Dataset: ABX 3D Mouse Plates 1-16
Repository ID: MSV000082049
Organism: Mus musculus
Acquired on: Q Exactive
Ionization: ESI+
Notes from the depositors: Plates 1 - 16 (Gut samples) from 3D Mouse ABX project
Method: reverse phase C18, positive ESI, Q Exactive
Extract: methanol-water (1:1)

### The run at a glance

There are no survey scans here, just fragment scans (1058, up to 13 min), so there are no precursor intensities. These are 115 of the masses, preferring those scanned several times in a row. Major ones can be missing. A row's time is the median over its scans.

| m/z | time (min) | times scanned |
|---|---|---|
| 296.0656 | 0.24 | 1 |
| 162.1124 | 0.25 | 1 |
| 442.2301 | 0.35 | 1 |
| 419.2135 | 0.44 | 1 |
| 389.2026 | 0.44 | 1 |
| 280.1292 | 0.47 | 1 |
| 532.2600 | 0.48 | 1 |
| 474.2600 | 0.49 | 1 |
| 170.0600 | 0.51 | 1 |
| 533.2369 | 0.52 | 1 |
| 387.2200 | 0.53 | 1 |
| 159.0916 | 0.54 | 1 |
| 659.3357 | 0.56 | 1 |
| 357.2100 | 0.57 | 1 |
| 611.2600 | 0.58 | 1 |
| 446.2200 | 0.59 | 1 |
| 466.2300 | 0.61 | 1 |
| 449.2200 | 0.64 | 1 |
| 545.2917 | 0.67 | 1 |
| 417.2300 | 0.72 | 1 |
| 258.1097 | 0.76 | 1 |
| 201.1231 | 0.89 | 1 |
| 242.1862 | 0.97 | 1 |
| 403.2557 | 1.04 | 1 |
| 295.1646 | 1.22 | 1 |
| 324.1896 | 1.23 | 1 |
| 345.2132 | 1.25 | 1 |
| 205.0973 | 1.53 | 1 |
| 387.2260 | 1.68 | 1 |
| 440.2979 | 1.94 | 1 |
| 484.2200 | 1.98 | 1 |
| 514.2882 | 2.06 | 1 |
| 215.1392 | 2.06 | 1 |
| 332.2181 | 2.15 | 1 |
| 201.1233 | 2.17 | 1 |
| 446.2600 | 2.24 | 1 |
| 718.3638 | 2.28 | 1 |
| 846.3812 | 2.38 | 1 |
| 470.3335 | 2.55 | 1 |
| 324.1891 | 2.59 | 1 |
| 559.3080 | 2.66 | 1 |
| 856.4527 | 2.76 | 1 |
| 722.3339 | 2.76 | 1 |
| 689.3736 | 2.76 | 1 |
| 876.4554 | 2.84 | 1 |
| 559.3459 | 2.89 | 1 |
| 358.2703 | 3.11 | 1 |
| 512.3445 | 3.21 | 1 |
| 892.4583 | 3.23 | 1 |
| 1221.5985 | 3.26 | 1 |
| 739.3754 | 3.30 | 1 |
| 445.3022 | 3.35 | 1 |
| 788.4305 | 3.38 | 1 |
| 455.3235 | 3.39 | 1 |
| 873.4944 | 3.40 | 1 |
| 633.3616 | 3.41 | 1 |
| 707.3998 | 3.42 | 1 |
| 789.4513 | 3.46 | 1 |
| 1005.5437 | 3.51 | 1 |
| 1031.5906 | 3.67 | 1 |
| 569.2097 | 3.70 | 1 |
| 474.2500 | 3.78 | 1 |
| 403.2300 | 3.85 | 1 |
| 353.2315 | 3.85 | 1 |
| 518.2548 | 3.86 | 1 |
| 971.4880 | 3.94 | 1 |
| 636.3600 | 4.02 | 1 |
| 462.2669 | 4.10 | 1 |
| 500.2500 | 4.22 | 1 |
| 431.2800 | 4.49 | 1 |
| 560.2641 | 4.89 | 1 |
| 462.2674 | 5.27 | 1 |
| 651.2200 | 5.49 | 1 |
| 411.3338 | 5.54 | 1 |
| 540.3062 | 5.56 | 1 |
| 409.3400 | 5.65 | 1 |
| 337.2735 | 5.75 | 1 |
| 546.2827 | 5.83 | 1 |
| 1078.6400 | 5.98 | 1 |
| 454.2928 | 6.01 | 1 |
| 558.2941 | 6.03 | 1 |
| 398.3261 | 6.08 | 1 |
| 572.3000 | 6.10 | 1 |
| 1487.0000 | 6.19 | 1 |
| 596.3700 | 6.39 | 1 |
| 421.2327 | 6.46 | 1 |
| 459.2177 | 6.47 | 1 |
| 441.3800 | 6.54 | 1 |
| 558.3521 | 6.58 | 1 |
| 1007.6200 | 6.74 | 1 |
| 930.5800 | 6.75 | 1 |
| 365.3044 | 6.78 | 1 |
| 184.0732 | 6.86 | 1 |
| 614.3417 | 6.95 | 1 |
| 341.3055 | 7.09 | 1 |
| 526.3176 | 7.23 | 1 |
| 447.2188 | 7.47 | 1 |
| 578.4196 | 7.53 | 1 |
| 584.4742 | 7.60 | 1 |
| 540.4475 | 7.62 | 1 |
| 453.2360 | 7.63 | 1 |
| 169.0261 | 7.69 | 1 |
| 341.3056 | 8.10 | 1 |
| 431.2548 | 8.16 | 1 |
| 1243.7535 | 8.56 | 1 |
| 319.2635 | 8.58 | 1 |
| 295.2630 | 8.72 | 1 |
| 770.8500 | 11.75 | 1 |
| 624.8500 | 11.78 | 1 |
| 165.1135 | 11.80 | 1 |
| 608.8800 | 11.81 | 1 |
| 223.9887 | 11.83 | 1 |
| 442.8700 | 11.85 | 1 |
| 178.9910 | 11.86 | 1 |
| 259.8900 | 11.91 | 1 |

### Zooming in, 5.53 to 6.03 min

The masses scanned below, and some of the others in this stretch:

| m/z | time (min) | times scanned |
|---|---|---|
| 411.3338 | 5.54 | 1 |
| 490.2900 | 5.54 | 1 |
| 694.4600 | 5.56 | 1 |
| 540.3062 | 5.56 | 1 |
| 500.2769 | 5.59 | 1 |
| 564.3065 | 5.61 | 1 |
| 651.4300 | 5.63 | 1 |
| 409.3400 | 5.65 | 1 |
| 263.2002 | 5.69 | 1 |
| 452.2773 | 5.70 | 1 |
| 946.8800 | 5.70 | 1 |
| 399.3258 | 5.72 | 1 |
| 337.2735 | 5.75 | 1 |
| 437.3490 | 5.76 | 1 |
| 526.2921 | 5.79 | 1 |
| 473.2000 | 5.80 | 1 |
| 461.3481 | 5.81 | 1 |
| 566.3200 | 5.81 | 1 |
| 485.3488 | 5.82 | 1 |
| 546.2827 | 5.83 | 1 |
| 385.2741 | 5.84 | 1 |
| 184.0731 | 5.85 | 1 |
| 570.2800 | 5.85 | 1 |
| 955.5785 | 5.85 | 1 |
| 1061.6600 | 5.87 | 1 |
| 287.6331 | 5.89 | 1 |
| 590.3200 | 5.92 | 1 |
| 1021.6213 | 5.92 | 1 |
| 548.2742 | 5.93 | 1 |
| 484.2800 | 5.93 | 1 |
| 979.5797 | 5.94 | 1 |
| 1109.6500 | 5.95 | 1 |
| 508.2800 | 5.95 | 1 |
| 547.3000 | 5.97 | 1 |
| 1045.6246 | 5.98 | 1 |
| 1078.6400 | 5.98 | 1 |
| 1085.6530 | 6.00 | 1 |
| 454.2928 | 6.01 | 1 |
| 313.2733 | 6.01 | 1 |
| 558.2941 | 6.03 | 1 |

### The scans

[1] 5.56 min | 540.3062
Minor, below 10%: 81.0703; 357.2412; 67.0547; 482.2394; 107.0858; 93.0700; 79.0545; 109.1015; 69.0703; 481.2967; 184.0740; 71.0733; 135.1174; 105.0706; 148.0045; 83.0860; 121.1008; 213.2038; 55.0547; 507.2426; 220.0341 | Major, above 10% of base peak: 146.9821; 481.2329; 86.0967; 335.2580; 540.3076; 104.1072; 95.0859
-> A weak lead: LPC 18:3, C26H48NO7P, [M+Na]+.
Peaks: 67.0547 C5H7+; 81.0703 C6H9+; 86.0967 C5H12N+; 93.0700 C7H9+; 95.0859 C7H11+; 104.1072 C5H14NO+; 107.0858 C8H11+; 146.9821 C2H5NaO4P+; 335.2580 C21H35O3+; 481.2329 C23H39NaO7P+ (loss of C3H9N); 540.3076 precursor

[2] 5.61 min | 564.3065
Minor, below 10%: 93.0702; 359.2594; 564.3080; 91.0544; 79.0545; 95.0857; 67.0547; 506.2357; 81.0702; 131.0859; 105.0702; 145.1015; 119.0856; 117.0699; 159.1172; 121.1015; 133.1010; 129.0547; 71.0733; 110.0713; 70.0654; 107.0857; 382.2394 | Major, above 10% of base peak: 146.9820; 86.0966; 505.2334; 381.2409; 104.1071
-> Probably LPC 20:5, C28H48NO7P, as [M+Na]+.
Peaks: 67.0547 C5H7+; 79.0545 C6H7+; 81.0702 C6H9+; 86.0966 C5H12N+; 91.0544 C7H7+; 93.0702 C7H9+; 95.0857 C7H11+; 104.1071 C5H14NO+; 105.0702 C8H9+; 119.0856 C9H11+; 131.0859 C10H11+; 145.1015 C11H13+; 146.9820 C2H5NaO4P+; 359.2594 C23H35O3+; 505.2334 C25H39NaO7P+ (loss of C3H9N); 564.3080 precursor

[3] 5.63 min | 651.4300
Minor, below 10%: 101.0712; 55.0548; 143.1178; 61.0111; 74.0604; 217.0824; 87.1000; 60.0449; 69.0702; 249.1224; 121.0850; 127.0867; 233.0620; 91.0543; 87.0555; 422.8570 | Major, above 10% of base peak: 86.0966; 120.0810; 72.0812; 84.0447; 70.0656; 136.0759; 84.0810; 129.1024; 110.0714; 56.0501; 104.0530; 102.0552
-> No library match. Formula: undetermined. Fragments with one fitting formula: 143.1178 C7H15N2O+, 136.0759 C8H10NO+, 120.0810 C8H10N+, 110.0714 C5H8N3+, 102.0552 C4H8NO2+, 101.0712 C4H9N2O+, 86.0966 C5H12N+, 84.0810 C5H10N+, 84.0447 C4H6NO+, 72.0812 C4H10N+, 70.0656 C4H8N+, 56.0501 C3H6N+, 55.0548 C4H7+.

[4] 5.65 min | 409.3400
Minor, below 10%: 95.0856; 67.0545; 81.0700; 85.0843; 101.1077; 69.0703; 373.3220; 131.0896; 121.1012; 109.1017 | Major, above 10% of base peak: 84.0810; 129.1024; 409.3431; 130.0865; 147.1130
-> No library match. Formula: undetermined. Fragments with one fitting formula: 147.1130 C6H15N2O2+, 130.0865 C6H12NO2+, 84.0810 C5H10N+.

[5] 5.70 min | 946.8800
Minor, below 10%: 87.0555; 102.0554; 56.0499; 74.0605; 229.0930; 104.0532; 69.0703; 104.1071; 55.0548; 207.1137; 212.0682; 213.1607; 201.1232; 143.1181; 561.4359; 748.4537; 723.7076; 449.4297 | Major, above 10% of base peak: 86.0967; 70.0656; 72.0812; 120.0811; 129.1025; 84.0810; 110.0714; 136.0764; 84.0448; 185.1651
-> Tentative composition C60H116NO6+.

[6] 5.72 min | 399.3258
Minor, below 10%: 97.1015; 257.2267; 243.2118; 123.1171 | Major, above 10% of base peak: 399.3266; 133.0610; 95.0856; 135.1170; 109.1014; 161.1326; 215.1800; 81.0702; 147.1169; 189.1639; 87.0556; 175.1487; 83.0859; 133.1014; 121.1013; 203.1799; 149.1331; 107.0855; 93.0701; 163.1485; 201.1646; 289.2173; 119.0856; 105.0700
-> C27H43O2+; most likely C27H46O4 as [M+H-2H2O]+. No structure assigned. Likely class: Steroids and steroid derivatives.
Possible structures (probability): 3beta,7beta-Dihydroxy-5beta-cholestan-26-oic acid, CC(CCCC(C)C1CCC2C3C(O)CC4CC(O)CCC4(C)C3CCC12C)C(=O)O as [M+H-2H2O]+, p=10%; 3-hydroxy-5-cholestenoic acid, CC(CCCC(C)C1CCC2C3CC=C4CC(O)CCC4(C)C3CCC12C)C(=O)O as [M+H-H2O]+, p=10%; something else, p=80%
Peaks: 81.0702 C6H9+; 83.0859 C6H11+; 93.0701 C7H9+; 95.0856 C7H11+; 97.1015 C7H13+; 105.0700 C8H9+; 107.0855 C8H11+; 109.1014 C8H13+; 119.0856 C9H11+; 121.1013 C9H13+; 123.1171 C9H15+; 133.1014 C10H13+; 135.1170 C10H15+; 147.1169 C11H15+; 149.1331 C11H17+; 161.1326 C12H17+; 163.1485 C12H19+; 175.1487 C13H19+; 189.1639 C14H21+; 201.1646 C15H21+; 203.1799 C15H23+; 215.1800 C16H23+; 243.2118 C18H27+; 257.2267 C19H29+; 289.2173 C19H29O2+; 399.3266 precursor

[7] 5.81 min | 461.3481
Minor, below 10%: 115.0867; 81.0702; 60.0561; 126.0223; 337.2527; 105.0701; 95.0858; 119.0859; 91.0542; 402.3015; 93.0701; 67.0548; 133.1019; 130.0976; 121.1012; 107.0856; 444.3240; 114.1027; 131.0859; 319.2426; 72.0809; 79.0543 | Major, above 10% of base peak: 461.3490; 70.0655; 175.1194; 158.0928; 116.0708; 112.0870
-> Probably FA 20:4 amide of arginine, C26H44N4O3, as [M+H]+.
Peaks: 67.0548 C5H7+; 70.0655 C4H8N+; 72.0809 C4H10N+; 79.0543 C6H7+; 81.0702 C6H9+; 91.0542 C7H7+; 93.0701 C7H9+; 95.0858 C7H11+; 105.0701 C8H9+; 107.0856 C8H11+; 112.0870 C5H10N3+; 114.1027 C5H12N3+; 115.0867 C5H11N2O+; 116.0708 C5H10NO2+; 119.0859 C9H11+; 121.1012 C9H13+; 130.0976 C5H12N3O+; 131.0859 C10H11+; 133.1019 C10H13+; 158.0928 C6H12N3O2+; 175.1194 C6H15N4O2+; 319.2426 C24H31+; 337.2527 C24H33O+; 402.3015 C25H40NO3+ (loss of CH5N3); 444.3240 C26H42N3O3+ (loss of NH3); 461.3490 precursor

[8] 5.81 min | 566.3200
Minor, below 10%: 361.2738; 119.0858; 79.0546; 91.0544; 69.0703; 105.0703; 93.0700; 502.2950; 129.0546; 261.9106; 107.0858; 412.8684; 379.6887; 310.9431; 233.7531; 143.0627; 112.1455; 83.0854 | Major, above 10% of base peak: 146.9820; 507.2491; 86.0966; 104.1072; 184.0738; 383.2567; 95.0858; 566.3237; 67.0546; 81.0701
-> C28H50NNaO7P+; most likely C28H50NO7P as [M+Na]+. No structure assigned.
Peaks: 67.0546 C5H7+; 79.0546 C6H7+; 81.0701 C6H9+; 86.0966 C5H12N+; 91.0544 C7H7+; 95.0858 C7H11+; 104.1072 C5H14NO+; 119.0858 C9H11+; 146.9820 C2H5NaO4P+; 361.2738 C23H37O3+; 507.2491 C25H41NaO7P+ (loss of C3H9N); 566.3237 precursor

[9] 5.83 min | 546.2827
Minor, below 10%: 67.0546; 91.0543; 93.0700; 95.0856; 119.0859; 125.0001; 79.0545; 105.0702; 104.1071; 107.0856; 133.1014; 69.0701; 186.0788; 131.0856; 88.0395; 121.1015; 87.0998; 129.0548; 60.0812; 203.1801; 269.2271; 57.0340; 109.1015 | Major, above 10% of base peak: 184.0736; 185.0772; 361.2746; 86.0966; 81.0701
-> A weak lead: LPS 20:4, C26H44NO9P, [M+H]+.
Peaks: 67.0546 C5H7+; 69.0701 C5H9+; 79.0545 C6H7+; 81.0701 C6H9+; 86.0966 C5H12N+; 88.0395 C3H6NO2+; 91.0543 C7H7+; 93.0700 C7H9+; 95.0856 C7H11+; 104.1071 C5H14NO+; 105.0702 C8H9+; 107.0856 C8H11+; 119.0859 C9H11+; 121.1015 C9H13+; 125.0001 C2H6O4P+; 131.0856 C10H11+; 133.1014 C10H13+; 184.0736 C5H15NO4P+; 361.2746 C23H37O3+

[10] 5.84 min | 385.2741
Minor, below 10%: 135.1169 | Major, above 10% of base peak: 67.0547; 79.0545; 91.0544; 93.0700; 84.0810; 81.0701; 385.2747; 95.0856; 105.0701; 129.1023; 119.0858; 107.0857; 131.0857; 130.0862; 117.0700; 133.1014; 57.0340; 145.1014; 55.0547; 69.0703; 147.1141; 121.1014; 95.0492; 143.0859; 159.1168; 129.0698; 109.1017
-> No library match. Formula: undetermined. Fragments with one fitting formula: 159.1168 C12H15+, 145.1014 C11H13+, 143.0859 C11H11+, 135.1169 C10H15+, 133.1014 C10H13+, 131.0857 C10H11+, 130.0862 C6H12NO2+, 129.0698 C10H9+, 121.1014 C9H13+, 119.0858 C9H11+, 117.0700 C9H9+, 109.1017 C8H13+, 107.0857 C8H11+, 105.0701 C8H9+, 95.0856 C7H11+, 95.0492 C6H7O+, 93.0700 C7H9+, 91.0544 C7H7+, 84.0810 C5H10N+, 81.0701 C6H9+, 79.0545 C6H7+, 69.0703 C5H9+, 67.0547 C5H7+, 57.0340 C3H5O+, 55.0547 C4H7+.

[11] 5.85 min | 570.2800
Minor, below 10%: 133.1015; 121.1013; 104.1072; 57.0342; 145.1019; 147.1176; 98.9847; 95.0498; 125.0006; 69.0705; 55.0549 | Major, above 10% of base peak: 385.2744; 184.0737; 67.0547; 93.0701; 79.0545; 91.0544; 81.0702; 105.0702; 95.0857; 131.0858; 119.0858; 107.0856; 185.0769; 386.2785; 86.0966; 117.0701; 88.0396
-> A weak lead: LPS 22:6, C28H44NO9P, [M+H]+. This scan alone may not settle the call.
Peaks: 55.0549 C4H7+; 57.0342 C3H5O+; 67.0547 C5H7+; 69.0705 C5H9+; 79.0545 C6H7+; 81.0702 C6H9+; 86.0966 C5H12N+; 88.0396 C3H6NO2+; 91.0544 C7H7+; 93.0701 C7H9+; 95.0498 C6H7O+; 95.0857 C7H11+; 98.9847 H4O4P+; 104.1072 C5H14NO+; 105.0702 C8H9+; 107.0856 C8H11+; 117.0701 C9H9+; 119.0858 C9H11+; 121.1013 C9H13+; 125.0006 C2H6O4P+; 131.0858 C10H11+; 133.1015 C10H13+; 145.1019 C11H13+; 147.1176 C11H15+; 184.0737 C5H15NO4P+; 385.2744 C25H37O3+

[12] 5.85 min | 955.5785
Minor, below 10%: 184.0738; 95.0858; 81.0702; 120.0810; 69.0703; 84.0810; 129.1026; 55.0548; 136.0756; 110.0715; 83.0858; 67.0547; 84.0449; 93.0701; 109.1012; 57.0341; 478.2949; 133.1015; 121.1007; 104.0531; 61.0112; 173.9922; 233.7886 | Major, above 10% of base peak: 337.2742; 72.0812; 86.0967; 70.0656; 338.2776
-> Tentative composition C46H89N2O14P2+.
Peaks: 55.0548 C4H7+; 67.0547 C5H7+; 69.0703 C5H9+; 70.0656 C4H8N+; 72.0812 C4H10N+; 81.0702 C6H9+; 83.0858 C6H11+; 84.0810 C5H10N+; 86.0967 C5H12N+; 95.0858 C7H11+; 120.0810 C8H10N+; 136.0756 C8H10NO+; 184.0738 C5H15NO4P+; 337.2742 C21H37O3+

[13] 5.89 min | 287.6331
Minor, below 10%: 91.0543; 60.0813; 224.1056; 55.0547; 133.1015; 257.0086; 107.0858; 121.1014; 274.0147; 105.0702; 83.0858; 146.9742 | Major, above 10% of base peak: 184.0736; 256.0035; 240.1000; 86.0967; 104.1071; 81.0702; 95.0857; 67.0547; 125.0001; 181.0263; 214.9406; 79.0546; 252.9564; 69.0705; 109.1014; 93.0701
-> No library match. Formula: undetermined. Fragments with one fitting formula: 86.0967 C5H12N+, 81.0702 C6H9+, 79.0546 C6H7+, 69.0705 C5H9+, 67.0547 C5H7+, 60.0813 C3H10N+, 55.0547 C4H7+.

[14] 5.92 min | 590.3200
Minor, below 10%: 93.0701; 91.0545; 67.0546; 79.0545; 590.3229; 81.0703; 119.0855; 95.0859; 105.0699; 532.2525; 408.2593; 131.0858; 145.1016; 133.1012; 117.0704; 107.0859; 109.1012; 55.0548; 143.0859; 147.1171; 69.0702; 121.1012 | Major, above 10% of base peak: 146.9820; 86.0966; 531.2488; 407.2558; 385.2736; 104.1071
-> A weak lead: LPC 22:6, C30H50NO7P, [M+Na]+.
Peaks: 67.0546 C5H7+; 79.0545 C6H7+; 81.0703 C6H9+; 86.0966 C5H12N+; 91.0545 C7H7+; 93.0701 C7H9+; 95.0859 C7H11+; 104.1071 C5H14NO+; 105.0699 C8H9+; 119.0855 C9H11+; 131.0858 C10H11+; 146.9820 C2H5NaO4P+; 385.2736 C25H37O3+; 531.2488 C27H41NaO7P+ (loss of C3H9N); 590.3229 precursor

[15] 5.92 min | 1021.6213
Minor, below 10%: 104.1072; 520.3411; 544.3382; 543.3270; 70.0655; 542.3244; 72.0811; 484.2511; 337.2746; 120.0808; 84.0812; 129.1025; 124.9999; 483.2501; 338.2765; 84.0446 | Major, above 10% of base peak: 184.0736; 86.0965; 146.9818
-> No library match. Formula: undetermined. Fragments with one fitting formula: 104.1072 C5H14NO+, 86.0965 C5H12N+.

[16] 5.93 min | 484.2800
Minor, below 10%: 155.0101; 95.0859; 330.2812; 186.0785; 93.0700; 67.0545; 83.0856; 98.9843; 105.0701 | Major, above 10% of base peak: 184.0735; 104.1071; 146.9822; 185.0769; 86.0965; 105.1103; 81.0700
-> The ion is C23H44NNaO6P+. This scan alone may not settle the call.
Peaks: 67.0545 C5H7+; 81.0700 C6H9+; 83.0856 C6H11+; 86.0965 C5H12N+; 93.0700 C7H9+; 95.0859 C7H11+; 104.1071 C5H14NO+; 146.9822 C2H5NaO4P+

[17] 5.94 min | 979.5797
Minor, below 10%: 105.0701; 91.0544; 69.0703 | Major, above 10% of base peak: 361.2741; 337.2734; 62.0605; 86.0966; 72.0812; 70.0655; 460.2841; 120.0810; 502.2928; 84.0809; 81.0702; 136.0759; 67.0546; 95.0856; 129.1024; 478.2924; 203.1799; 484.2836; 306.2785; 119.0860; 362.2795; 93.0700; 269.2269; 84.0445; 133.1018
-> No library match. Formula: undetermined. Fragments with one fitting formula: 136.0759 C8H10NO+, 133.1018 C10H13+, 120.0810 C8H10N+, 119.0860 C9H11+, 105.0701 C8H9+, 95.0856 C7H11+, 93.0700 C7H9+, 91.0544 C7H7+, 86.0966 C5H12N+, 84.0809 C5H10N+, 84.0445 C4H6NO+, 81.0702 C6H9+, 72.0812 C4H10N+, 70.0655 C4H8N+, 69.0703 C5H9+, 67.0546 C5H7+, 62.0605 C2H8NO+.

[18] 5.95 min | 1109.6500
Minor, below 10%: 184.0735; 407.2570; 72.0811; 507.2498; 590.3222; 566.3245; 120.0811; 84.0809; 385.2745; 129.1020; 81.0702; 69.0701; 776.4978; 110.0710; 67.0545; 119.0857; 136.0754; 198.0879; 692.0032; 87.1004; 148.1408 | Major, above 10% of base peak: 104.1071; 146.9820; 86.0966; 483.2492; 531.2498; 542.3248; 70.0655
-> Tentative composition C56H100N2NaO14P2+.
Peaks: 70.0655 C4H8N+; 72.0811 C4H10N+; 86.0966 C5H12N+; 104.1071 C5H14NO+; 120.0811 C8H10N+; 146.9820 C2H5NaO4P+

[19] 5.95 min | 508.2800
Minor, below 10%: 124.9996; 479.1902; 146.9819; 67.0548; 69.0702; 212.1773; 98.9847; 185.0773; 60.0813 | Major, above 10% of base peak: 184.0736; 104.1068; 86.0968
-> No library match. Formula candidates: C25H44NNaO6P+, score 0.16. Fragments with one fitting formula: 104.1068 C5H14NO+, 86.0968 C5H12N+.

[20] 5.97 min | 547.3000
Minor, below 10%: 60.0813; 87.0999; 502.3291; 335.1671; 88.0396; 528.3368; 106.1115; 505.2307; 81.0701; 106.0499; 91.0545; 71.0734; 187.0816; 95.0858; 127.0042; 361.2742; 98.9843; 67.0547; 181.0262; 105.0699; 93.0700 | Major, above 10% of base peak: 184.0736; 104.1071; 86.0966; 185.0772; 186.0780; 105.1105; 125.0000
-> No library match. Formula: undetermined. Fragments with one fitting formula: 104.1071 C5H14NO+, 86.0966 C5H12N+, 60.0813 C3H10N+.

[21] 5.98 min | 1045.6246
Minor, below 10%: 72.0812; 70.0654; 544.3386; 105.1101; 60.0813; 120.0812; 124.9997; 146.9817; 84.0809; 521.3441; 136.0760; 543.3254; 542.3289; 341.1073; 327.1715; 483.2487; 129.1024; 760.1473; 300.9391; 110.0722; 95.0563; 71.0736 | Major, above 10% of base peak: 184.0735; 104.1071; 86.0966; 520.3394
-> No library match. Formula: undetermined. Fragments with one fitting formula: 104.1071 C5H14NO+, 86.0966 C5H12N+, 72.0812 C4H10N+, 70.0654 C4H8N+.

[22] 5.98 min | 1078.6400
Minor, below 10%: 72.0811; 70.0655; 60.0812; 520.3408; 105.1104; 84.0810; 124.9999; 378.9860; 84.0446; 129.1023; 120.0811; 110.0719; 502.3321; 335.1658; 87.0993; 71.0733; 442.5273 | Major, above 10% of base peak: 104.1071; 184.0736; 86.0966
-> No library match. Formula: undetermined. Fragments with one fitting formula: 104.1071 C5H14NO+, 86.0966 C5H12N+, 72.0811 C4H10N+, 70.0655 C4H8N+, 60.0812 C3H10N+.

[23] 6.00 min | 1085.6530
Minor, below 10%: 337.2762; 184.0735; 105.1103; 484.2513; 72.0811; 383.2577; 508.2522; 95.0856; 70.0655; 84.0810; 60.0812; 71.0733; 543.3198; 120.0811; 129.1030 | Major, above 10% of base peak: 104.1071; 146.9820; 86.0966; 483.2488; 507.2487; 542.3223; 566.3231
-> Tentative composition C54H100N2NaO14P2+.
Peaks: 86.0966 C5H12N+; 104.1071 C5H14NO+; 146.9820 C2H5NaO4P+

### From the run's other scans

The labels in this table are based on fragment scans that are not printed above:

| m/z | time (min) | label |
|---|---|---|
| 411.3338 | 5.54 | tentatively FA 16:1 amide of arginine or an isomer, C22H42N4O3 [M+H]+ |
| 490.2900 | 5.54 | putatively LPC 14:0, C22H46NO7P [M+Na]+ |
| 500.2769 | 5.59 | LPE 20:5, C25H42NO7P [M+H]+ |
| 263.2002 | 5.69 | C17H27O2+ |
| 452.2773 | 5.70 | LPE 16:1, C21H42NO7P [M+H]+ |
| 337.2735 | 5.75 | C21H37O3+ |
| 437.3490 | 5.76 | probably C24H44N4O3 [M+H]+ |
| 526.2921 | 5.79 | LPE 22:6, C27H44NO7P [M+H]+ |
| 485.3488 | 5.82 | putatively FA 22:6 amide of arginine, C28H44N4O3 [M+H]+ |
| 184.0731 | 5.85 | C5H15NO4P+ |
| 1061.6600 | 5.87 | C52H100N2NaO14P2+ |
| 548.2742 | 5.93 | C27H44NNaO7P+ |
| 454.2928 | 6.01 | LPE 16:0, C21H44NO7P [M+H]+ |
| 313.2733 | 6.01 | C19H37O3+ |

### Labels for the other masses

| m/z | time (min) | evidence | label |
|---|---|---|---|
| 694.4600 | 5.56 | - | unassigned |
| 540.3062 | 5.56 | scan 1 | tentatively LPC 18:3, C26H48NO7P [M+Na]+ |
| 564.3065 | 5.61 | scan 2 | likely LPC 20:5, C28H48NO7P [M+Na]+ |
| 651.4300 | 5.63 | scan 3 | unassigned |
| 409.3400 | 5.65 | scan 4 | unassigned |
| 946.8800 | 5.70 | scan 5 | tentatively C60H116NO6+ |
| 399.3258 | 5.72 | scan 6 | probably C27H46O4 [M+H-2H2O]+ |
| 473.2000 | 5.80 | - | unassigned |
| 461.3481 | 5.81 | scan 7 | likely FA 20:4 amide of arginine, C26H44N4O3 [M+H]+ |
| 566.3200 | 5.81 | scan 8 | probably C28H50NO7P [M+Na]+ |
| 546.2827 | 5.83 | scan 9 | tentatively LPS 20:4, C26H44NO9P [M+H]+ |
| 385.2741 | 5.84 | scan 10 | unassigned |
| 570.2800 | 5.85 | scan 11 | tentatively LPS 22:6, C28H44NO9P [M+H]+ |
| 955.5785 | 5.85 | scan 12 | tentatively C46H89N2O14P2+ |
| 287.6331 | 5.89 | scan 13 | unassigned |
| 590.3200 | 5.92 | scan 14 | tentatively LPC 22:6, C30H50NO7P [M+Na]+ |
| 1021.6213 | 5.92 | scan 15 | unassigned |
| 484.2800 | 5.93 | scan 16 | probably C23H44NNaO6P+ |
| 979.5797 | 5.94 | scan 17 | unassigned |
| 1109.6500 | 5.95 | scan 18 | tentatively C56H100N2NaO14P2+ |
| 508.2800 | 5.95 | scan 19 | unassigned |
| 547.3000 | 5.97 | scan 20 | unassigned |
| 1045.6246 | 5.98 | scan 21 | unassigned |
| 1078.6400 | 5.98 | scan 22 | unassigned |
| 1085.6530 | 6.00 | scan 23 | tentatively C54H100N2NaO14P2+ |
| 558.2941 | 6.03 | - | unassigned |